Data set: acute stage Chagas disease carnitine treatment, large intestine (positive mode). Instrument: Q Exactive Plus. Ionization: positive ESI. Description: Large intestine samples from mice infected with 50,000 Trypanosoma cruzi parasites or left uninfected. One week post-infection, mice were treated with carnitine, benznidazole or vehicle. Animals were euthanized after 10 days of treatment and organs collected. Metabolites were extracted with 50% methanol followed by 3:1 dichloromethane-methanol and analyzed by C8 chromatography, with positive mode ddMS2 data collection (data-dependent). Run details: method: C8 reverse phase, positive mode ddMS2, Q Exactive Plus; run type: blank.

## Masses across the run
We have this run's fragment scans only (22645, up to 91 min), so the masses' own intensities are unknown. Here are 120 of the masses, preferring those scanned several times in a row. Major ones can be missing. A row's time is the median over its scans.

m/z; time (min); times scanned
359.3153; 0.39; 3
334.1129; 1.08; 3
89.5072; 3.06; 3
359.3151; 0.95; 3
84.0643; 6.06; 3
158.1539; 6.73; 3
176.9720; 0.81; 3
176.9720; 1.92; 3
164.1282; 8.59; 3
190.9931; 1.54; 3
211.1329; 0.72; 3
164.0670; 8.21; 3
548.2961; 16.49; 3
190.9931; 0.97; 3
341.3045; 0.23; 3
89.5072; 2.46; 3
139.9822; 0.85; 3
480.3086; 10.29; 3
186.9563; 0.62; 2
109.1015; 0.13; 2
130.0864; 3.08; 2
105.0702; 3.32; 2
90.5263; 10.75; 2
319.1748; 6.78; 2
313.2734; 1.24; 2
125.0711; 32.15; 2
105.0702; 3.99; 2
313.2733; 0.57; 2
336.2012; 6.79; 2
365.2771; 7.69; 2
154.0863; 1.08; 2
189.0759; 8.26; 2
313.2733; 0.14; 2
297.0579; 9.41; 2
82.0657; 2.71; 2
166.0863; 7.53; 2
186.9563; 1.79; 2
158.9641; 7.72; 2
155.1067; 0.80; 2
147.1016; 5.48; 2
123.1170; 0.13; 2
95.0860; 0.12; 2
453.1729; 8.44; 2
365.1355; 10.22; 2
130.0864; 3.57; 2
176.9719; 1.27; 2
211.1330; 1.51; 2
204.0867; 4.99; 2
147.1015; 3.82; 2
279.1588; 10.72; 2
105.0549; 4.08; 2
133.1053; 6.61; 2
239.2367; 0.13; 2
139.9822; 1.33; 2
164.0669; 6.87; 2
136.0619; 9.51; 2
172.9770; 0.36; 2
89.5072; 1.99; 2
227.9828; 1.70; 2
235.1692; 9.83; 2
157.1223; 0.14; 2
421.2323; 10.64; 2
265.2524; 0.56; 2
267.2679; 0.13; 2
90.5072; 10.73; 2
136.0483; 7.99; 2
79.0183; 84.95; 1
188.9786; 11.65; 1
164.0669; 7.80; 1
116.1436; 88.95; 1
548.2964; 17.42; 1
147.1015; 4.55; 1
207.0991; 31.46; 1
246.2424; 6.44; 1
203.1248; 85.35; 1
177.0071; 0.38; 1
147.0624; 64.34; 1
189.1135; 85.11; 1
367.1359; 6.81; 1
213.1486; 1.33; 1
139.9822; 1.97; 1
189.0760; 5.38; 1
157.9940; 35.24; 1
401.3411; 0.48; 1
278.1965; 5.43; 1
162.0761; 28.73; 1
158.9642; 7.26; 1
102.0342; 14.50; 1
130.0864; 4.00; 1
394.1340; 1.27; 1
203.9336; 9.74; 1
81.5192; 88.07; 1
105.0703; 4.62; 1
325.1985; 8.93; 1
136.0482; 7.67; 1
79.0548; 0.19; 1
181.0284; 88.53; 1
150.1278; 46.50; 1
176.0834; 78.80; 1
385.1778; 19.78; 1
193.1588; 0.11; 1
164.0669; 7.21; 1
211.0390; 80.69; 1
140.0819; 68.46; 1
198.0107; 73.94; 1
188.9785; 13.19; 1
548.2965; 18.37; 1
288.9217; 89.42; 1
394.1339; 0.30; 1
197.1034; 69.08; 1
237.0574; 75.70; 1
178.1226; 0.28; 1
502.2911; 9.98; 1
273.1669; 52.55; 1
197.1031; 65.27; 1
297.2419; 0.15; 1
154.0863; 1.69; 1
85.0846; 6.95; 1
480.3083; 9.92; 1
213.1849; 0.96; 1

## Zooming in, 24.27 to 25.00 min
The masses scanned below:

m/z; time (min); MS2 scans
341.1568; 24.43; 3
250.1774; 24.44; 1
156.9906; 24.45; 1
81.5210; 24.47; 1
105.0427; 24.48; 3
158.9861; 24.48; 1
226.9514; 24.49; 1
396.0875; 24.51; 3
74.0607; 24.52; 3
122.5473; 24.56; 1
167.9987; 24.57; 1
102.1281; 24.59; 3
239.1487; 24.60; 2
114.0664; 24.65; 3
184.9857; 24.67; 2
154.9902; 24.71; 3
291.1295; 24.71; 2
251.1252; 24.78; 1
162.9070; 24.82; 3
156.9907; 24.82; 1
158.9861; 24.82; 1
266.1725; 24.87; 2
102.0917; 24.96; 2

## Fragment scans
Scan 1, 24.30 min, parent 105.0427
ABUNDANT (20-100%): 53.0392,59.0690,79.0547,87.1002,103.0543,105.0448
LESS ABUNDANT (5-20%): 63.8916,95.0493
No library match. No formula scored well.

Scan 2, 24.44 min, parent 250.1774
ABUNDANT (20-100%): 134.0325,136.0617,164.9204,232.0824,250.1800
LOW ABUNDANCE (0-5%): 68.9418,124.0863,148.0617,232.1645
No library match. No formula scored well. Small ions: 148.0617 C6H6N5+, 136.0617 C5H6N5+. Possible markers: 136.0617 (protonated adenine).

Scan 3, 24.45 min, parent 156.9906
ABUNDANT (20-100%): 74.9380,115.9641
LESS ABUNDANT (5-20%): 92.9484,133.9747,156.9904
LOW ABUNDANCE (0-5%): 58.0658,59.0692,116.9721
Reads as inorganic or metal-containing ion.

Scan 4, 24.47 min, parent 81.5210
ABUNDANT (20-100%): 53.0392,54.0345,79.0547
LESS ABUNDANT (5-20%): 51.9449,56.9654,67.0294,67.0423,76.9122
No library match. No formula scored well.

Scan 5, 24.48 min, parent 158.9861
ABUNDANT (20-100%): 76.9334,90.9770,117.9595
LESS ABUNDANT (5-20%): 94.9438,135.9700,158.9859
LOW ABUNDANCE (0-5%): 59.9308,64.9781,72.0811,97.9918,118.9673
Reads as inorganic or metal-containing ion.

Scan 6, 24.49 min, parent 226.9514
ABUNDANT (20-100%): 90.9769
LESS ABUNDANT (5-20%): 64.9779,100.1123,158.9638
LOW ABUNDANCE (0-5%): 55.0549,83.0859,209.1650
Reads as salt cluster ion.

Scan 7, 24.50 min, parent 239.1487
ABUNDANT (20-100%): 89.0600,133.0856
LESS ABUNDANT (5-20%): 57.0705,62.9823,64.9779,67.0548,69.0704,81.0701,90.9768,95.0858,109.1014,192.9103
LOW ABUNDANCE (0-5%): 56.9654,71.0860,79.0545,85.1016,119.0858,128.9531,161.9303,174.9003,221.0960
[M+H]+ of C10H22O6; probably pentaethylene glycol, OCCOCCOCCOCCOCCO or a near isomer.
Structure candidates for C10H22O6 [M+H]+, most likely first: pentaethylene glycol, OCCOCCOCCOCCOCCO, p=43%; not listed, p=57%

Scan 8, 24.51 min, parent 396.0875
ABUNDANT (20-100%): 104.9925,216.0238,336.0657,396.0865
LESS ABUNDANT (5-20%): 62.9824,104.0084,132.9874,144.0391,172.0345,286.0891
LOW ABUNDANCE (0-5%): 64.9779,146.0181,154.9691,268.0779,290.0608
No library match. No formula scored well. Neutral losses: C2H4O2 to 336.0657, C6H12O6 to 216.0238.

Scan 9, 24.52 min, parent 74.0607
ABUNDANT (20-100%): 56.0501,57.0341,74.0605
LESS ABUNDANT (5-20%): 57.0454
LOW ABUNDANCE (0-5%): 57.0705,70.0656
Best ion formula, uncertain: C3H8NO+.
Structure candidates for C3H7NO [M+H]+, most likely first: 2-aminoprop-2-en-1-ol, C=C(N)CO, p=15%; N-Methylacetamide, CNC(C)=O, p=11%; Propanamide, CCC(N)=O, p=9%; 3-aminoprop-2-en-1-ol, NC=CCO, p=8%; Aminoacetone, CC(=O)CN, p=7%; not listed, p=50%

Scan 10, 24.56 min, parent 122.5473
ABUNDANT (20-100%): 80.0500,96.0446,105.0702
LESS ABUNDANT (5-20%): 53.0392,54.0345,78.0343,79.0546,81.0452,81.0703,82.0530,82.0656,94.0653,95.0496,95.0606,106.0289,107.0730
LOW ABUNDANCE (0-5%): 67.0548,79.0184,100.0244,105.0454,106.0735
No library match. No formula scored well.

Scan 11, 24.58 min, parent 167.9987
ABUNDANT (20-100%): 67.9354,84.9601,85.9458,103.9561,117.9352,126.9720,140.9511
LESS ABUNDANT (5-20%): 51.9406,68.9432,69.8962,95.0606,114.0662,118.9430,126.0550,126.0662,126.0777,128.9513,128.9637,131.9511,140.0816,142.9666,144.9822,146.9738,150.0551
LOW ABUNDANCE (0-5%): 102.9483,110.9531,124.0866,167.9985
Reads as inorganic or metal-containing ion.

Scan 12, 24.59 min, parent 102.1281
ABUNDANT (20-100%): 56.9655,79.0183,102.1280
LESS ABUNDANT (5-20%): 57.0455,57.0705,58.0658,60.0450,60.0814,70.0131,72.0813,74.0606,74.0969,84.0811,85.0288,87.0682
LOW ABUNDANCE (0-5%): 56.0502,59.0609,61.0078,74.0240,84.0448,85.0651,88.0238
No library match. No formula scored well. Neutral losses: C2H4 to 74.0969, C3H6 to 60.0814, C2H7N to 57.0705.

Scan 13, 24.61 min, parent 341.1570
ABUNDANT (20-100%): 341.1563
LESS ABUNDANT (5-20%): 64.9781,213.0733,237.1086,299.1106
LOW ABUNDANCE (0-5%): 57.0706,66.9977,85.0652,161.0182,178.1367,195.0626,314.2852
Ion C15H26NaO7+, likely [M+Na]+ of C15H26O7; structure open.

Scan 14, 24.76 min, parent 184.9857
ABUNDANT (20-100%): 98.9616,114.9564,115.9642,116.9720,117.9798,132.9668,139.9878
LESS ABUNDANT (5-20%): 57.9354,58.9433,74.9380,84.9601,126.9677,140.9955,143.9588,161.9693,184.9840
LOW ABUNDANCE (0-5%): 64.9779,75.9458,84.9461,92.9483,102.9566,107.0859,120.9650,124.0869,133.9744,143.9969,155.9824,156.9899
Reads as inorganic or metal-containing ion.

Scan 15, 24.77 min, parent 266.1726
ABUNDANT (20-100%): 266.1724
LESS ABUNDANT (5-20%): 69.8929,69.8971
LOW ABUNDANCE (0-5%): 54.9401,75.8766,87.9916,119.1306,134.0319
The ion is C13H25NNaO3+. Another ion of the same compound would help confirm this.

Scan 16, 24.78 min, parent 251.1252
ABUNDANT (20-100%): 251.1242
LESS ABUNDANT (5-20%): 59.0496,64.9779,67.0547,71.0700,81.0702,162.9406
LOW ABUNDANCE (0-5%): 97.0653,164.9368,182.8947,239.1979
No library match. No formula scored well. Small ions: 97.0653 C6H9O+, 81.0702 C6H9+, 67.0547 C5H7+, 59.0496 C3H7O+.

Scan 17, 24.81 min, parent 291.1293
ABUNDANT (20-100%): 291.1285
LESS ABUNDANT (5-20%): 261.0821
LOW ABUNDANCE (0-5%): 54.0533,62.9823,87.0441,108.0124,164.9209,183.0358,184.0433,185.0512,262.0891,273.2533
[M]+ of C20H20P, probably Ethyltriphenylphosphonium, CC[P+](c1ccccc1)(c1ccccc1)c1ccccc1.
Structure candidates for C20H20P [M]+, most likely first: Ethyltriphenylphosphonium, CC[P+](c1ccccc1)(c1ccccc1)c1ccccc1, p=85%; not listed, p=15%

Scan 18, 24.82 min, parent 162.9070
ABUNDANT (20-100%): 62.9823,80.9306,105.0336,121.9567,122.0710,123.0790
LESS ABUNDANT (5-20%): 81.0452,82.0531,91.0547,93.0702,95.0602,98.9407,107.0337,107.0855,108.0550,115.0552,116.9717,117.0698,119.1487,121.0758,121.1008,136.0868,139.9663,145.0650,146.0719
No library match. No formula scored well.

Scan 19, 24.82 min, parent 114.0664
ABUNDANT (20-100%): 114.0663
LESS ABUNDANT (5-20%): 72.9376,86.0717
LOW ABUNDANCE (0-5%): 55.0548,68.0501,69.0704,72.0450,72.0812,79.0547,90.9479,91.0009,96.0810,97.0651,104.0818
Tentatively Creatinine, CN1CC(=O)NC1=N or a related isomer (C4H7N3O, [M+H]+).

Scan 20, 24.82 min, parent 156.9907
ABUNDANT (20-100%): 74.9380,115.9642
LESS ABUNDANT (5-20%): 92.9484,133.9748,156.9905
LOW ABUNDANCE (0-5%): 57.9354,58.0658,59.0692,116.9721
Reads as inorganic or metal-containing ion.

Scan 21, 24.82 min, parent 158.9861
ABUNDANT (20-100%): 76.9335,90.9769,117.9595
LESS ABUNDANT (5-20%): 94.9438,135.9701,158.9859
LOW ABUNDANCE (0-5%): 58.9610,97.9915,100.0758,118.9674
Reads as inorganic or metal-containing ion.

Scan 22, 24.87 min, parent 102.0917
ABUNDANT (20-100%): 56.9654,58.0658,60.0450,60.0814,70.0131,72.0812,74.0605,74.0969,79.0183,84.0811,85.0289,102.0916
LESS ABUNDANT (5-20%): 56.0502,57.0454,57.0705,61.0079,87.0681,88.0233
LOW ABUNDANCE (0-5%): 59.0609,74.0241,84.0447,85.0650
Best ion formula, uncertain: C5H12NO+.

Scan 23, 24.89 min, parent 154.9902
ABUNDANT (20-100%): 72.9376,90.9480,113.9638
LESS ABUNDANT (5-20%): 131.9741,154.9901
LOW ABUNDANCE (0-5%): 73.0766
Reads as inorganic or metal-containing ion.

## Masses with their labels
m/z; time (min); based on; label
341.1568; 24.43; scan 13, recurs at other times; probably C15H26O7 [M+Na]+ (perhaps background, or a peak's tail)
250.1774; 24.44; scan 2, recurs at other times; unassigned (perhaps background, or a peak's tail)
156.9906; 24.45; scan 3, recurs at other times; probably an inorganic or metal-containing ion (perhaps background, or a peak's tail)
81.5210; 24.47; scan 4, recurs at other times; unassigned (perhaps background, or a peak's tail)
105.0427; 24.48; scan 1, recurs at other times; unassigned (perhaps background, or a peak's tail)
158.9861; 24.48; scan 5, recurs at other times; probably an inorganic or metal-containing ion (perhaps background, or a peak's tail)
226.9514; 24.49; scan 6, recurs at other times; probably a salt cluster ion (perhaps background, or a peak's tail)
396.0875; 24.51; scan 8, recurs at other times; unassigned (perhaps background, or a peak's tail)
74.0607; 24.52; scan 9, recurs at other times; tentatively C3H8NO+ (perhaps background, or a peak's tail)
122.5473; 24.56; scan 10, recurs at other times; unassigned (perhaps background, or a peak's tail)
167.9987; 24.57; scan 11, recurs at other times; probably an inorganic or metal-containing ion (perhaps background, or a peak's tail)
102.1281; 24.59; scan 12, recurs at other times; unassigned (perhaps background, or a peak's tail)
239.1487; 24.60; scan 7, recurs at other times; likely pentaethylene glycol or an isomer, C10H22O6 [M+H]+, usually a lab contaminant (perhaps background, or a peak's tail)
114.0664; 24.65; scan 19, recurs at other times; tentatively Creatinine or an isomer, C4H7N3O [M+H]+ (perhaps background, or a peak's tail)
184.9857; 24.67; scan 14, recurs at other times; probably an inorganic or metal-containing ion (perhaps background, or a peak's tail)
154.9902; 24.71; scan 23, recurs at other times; probably an inorganic or metal-containing ion (perhaps background, or a peak's tail)
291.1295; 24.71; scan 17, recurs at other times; likely Ethyltriphenylphosphonium, C20H20P [M]+, usually a lab contaminant (perhaps background, or a peak's tail)
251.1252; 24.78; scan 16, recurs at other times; unassigned (perhaps background, or a peak's tail)
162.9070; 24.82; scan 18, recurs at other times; unassigned (perhaps background, or a peak's tail)
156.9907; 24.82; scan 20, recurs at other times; probably an inorganic or metal-containing ion (perhaps background, or a peak's tail)
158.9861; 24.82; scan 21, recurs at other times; probably an inorganic or metal-containing ion (perhaps background, or a peak's tail)
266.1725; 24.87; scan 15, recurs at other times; probably C13H25NNaO3+ (perhaps background, or a peak's tail)
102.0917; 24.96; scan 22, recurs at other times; tentatively C5H12NO+ (perhaps background, or a peak's tail)